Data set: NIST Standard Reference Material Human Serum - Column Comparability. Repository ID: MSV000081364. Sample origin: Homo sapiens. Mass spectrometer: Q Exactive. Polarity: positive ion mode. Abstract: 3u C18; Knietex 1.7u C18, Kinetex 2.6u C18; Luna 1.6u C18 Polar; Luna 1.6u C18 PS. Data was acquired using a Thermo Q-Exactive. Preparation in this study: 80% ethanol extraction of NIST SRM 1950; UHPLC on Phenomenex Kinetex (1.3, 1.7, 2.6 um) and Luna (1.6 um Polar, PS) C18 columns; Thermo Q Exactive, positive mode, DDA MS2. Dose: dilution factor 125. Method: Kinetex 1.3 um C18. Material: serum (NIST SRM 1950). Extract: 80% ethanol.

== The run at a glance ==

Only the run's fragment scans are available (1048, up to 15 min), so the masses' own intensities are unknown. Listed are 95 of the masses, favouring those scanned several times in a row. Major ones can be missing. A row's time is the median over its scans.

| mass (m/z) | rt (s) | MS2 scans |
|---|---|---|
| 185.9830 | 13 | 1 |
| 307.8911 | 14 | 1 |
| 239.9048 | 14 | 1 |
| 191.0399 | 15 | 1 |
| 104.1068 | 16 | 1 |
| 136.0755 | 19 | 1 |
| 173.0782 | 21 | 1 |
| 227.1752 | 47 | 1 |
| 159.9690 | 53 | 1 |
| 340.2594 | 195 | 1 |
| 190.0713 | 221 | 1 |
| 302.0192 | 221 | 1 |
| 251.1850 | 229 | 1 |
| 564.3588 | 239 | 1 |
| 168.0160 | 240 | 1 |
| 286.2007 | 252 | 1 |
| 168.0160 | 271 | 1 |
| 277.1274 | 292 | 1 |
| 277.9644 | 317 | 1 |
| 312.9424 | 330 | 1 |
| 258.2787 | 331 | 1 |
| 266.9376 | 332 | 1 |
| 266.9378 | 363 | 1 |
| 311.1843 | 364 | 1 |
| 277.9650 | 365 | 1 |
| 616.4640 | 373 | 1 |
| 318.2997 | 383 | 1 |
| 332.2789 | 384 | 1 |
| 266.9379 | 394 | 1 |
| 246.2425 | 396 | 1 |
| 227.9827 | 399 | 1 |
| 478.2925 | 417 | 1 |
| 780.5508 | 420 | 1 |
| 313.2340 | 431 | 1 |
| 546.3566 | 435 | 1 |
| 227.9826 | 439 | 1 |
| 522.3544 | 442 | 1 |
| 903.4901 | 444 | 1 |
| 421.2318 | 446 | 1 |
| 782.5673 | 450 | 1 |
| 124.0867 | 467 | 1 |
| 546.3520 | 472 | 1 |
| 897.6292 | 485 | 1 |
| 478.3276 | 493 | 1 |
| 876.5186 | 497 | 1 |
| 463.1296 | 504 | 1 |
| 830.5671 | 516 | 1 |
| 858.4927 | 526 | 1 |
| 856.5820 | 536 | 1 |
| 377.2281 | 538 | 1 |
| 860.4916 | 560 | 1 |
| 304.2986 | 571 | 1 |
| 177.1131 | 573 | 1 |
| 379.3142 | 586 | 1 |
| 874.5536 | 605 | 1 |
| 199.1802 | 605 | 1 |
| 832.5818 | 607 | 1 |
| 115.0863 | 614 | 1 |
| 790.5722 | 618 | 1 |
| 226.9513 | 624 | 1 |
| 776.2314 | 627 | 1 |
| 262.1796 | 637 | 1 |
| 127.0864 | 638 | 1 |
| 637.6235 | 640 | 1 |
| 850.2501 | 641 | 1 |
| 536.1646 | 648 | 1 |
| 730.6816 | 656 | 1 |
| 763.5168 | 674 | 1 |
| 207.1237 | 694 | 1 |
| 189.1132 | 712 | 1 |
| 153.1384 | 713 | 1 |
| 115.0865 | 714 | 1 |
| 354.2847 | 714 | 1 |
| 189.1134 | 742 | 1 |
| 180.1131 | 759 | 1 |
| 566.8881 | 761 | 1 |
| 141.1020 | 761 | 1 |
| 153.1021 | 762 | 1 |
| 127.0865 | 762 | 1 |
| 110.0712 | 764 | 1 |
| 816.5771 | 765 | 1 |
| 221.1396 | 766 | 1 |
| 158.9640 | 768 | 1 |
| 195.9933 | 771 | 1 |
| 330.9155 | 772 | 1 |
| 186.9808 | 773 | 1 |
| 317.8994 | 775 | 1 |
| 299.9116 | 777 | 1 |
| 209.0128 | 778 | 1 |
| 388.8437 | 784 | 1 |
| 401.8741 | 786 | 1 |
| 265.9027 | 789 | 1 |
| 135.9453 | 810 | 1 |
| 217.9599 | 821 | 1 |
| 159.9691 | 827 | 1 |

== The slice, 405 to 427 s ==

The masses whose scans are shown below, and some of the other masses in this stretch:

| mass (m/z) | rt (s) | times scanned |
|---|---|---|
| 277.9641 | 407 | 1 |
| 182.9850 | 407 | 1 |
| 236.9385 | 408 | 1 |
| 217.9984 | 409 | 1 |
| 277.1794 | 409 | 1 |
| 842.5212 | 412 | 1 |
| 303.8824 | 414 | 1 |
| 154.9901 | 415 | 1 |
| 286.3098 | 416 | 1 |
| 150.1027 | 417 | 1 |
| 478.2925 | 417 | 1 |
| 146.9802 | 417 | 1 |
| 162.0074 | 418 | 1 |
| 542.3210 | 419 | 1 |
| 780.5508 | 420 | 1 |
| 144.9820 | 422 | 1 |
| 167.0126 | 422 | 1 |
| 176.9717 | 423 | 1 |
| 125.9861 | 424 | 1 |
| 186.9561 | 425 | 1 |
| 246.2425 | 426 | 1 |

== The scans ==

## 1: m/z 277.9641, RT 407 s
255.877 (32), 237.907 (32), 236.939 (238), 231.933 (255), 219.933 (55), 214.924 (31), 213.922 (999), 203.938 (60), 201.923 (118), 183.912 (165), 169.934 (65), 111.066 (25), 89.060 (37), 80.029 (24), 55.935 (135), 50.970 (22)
Reads as inorganic or metal-containing ion. Confidence 0.80.

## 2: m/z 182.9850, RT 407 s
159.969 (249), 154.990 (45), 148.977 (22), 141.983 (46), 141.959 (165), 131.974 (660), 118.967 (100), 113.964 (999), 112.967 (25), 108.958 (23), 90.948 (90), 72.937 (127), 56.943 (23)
Reads as inorganic or metal-containing ion. Confidence 0.80.

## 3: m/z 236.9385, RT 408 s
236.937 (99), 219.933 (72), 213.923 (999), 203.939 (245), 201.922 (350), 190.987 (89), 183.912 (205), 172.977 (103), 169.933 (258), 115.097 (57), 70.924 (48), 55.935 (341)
Reads as inorganic or metal-containing ion. Confidence 0.80.

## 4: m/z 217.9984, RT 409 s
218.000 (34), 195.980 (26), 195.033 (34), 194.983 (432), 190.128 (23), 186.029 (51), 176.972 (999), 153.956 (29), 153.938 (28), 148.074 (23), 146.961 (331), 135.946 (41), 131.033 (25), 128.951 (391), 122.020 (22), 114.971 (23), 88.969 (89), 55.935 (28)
Reads as inorganic or metal-containing ion. Confidence 0.80.

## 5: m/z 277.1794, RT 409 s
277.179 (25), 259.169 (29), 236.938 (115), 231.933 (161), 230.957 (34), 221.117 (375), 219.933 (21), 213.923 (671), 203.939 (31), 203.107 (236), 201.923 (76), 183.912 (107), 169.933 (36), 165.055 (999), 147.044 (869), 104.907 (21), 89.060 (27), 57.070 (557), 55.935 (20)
Likely 3,5-Di-tert-butyl-4-hydroxycinnamic acid, (E)-, CC(C)(C)c1cc(C=CC(=O)O)cc(C(C)(C)C)c1O (C17H24O3, [M+H]+). Confidence 0.70. Class: Cinnamic acids and derivatives.
Structure candidates for C17H24O3 [M+H]+, most likely first:
- 3,5-Di-tert-butyl-4-hydroxycinnamic acid, (E)-, CC(C)(C)c1cc(C=CC(=O)O)cc(C(C)(C)C)c1O (70%)
- other (30%)
Peak assignments:
- 57.070: C4H9+
- 147.044: C9H7O2+ coumaroyl acylium
- 165.055: C9H9O3+
- 203.107: C13H15O2+
- 221.117: C13H17O3+
- 277.179: C17H25O3+ (precursor)

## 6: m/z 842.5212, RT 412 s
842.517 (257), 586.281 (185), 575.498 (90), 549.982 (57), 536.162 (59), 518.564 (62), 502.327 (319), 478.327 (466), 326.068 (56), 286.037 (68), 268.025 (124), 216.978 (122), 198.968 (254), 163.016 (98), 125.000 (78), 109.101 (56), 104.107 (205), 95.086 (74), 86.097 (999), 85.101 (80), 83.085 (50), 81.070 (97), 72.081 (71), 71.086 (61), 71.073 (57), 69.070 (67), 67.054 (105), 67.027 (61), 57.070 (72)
Formula: undetermined. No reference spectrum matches.

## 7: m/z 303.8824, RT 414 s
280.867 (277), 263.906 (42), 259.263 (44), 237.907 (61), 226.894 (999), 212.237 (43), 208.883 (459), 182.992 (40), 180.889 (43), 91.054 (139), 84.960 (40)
Reads as inorganic or metal-containing ion. Confidence 0.80.

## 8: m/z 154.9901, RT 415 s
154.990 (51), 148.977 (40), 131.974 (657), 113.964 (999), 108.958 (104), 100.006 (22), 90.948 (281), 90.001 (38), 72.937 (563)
Reads as inorganic or metal-containing ion. Confidence 0.80.

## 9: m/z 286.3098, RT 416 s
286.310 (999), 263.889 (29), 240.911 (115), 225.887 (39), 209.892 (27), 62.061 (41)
Ion formula probably C18H40NO+.

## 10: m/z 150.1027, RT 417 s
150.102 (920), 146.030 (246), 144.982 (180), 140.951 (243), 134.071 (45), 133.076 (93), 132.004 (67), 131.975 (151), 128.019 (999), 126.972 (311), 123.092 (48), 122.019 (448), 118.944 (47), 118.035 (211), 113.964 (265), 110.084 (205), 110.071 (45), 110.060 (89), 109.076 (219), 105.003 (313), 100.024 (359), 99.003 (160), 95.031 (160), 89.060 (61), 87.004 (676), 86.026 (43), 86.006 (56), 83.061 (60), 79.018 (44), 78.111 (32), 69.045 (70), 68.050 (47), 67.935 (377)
Ion formula probably C8H12N3+. This spectrum alone may not be enough to confirm it. Much of the strong signal is not assigned to this ion.

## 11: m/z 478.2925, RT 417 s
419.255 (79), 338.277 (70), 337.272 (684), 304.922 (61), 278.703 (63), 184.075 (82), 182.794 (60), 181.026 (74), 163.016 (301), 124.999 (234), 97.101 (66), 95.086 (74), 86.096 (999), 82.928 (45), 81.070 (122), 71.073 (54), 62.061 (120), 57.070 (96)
Ion formula probably C23H45NO7P+. Confidence 0.77. Class: Glycerophospholipids.
Peak assignments:
- 57.070: C4H9+
- 62.061: C2H8NO+
- 81.070: C6H9+
- 86.096: C5H12N+
- 95.086: C7H11+
- 97.101: C7H13+
- 124.999: C2H6O4P+
- 163.016: C5H8O4P+
- 181.026: C5H10O5P+
- 184.075: C12H10NO+
- 337.272: C21H37O3+
- 419.255: C21H40O6P+

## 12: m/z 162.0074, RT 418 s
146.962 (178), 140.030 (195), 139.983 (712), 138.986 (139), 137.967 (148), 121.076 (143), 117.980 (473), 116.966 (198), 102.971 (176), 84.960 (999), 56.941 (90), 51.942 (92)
Reads as inorganic or metal-containing ion. Confidence 0.80.

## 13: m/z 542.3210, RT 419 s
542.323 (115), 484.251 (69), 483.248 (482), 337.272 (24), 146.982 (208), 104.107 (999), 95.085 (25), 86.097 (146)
C26H50NNaO7P+; most likely C26H50NO7P as [M+Na]+. No structure assigned. Confidence 0.96. Class: Glycerophospholipids.
Peak assignments:
- 86.097: C5H12N+
- 104.107: C5H14NO+
- 146.982: C2H5NaO4P+
- 483.248: C23H41NaO7P+
- 542.323: C26H50NNaO7P+ (precursor)

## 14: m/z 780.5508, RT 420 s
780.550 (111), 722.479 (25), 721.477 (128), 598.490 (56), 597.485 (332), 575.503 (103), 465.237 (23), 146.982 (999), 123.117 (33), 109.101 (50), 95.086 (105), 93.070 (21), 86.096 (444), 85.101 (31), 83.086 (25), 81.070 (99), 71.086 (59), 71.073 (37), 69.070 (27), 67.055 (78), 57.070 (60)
C42H80NNaO8P+; most likely C42H80NO8P as [M+Na]+. No structure assigned. Confidence 0.89. Class: Glycerophospholipids.
Peak assignments:
- 57.070: C4H9+
- 67.055: C5H7+
- 71.086: C5H11+
- 81.070: C6H9+
- 86.096: C5H12N+
- 95.086: C7H11+
- 109.101: C8H13+
- 146.982: C2H5NaO4P+
- 721.477: C39H71NaO8P+
- 780.550: C42H80NNaO8P+ (precursor)

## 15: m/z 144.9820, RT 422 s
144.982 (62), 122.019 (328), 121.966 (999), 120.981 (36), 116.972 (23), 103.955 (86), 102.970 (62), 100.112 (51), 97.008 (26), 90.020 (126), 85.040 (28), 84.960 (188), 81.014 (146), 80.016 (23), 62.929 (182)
Reads as inorganic or metal-containing ion. Confidence 0.80.

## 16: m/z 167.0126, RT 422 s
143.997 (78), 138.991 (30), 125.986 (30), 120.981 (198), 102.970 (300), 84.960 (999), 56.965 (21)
Reads as inorganic or metal-containing ion. Confidence 0.80.

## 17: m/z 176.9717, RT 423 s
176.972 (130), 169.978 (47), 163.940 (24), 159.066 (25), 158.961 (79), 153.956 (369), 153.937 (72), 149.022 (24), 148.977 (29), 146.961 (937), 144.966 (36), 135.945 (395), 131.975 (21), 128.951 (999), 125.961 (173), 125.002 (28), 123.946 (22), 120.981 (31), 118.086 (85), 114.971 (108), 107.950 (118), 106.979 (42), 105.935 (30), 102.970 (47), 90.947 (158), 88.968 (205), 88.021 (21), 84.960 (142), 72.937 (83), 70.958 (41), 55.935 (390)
Reads as inorganic or metal-containing ion. Confidence 0.80.

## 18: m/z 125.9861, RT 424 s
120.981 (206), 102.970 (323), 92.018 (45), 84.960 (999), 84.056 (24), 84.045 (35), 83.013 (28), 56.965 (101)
Probably not a sample metabolite as such: calcium adduct ion, CaC3H4NO2+. Confidence 0.65.

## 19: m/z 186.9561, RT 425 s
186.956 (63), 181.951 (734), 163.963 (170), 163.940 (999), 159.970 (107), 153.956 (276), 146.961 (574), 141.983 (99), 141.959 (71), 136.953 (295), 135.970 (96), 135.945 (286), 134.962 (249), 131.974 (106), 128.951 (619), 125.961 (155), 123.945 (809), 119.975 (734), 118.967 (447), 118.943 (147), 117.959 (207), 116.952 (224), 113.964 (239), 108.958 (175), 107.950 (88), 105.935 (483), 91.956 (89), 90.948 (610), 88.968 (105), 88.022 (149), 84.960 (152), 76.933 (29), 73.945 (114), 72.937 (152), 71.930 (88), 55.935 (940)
Reads as inorganic or metal-containing ion. Confidence 0.80.

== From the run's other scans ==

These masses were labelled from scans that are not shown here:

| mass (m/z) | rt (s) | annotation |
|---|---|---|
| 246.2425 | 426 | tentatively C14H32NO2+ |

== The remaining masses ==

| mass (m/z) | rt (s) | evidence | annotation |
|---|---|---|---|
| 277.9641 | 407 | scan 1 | probably an inorganic or metal-containing ion |
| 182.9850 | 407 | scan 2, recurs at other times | probably an inorganic or metal-containing ion (perhaps background, or a peak's tail) |
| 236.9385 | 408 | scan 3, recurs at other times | probably an inorganic or metal-containing ion (perhaps background, or a peak's tail) |
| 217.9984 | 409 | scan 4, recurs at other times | probably an inorganic or metal-containing ion (perhaps background, or a peak's tail) |
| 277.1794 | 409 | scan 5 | likely 3,5-Di-tert-butyl-4-hydroxycinnamic acid, (E)-, C17H24O3 [M+H]+, usually a lab contaminant |
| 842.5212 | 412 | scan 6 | unassigned |
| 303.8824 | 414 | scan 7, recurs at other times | probably an inorganic or metal-containing ion (perhaps background, or a peak's tail) |
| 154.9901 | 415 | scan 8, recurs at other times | probably an inorganic or metal-containing ion (perhaps background, or a peak's tail) |
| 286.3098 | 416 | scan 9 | tentatively C18H40NO+ |
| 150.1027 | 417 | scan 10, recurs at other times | tentatively C8H12N3+ (the spectrum may be mixed) (perhaps background, or a peak's tail) |
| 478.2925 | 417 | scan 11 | tentatively C23H45NO7P+ |
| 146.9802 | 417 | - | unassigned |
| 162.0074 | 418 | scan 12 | probably an inorganic or metal-containing ion |
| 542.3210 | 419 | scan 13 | probably C26H50NO7P [M+Na]+ |
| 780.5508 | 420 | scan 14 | probably C42H80NO8P [M+Na]+ |
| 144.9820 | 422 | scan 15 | probably an inorganic or metal-containing ion |
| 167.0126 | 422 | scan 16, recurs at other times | probably an inorganic or metal-containing ion (perhaps background, or a peak's tail) |
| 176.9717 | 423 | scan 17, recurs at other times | probably an inorganic or metal-containing ion (perhaps background, or a peak's tail) |
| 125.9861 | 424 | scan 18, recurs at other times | probably a calcium adduct ion (perhaps background, or a peak's tail) |
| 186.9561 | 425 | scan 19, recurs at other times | probably an inorganic or metal-containing ion (perhaps background, or a peak's tail) |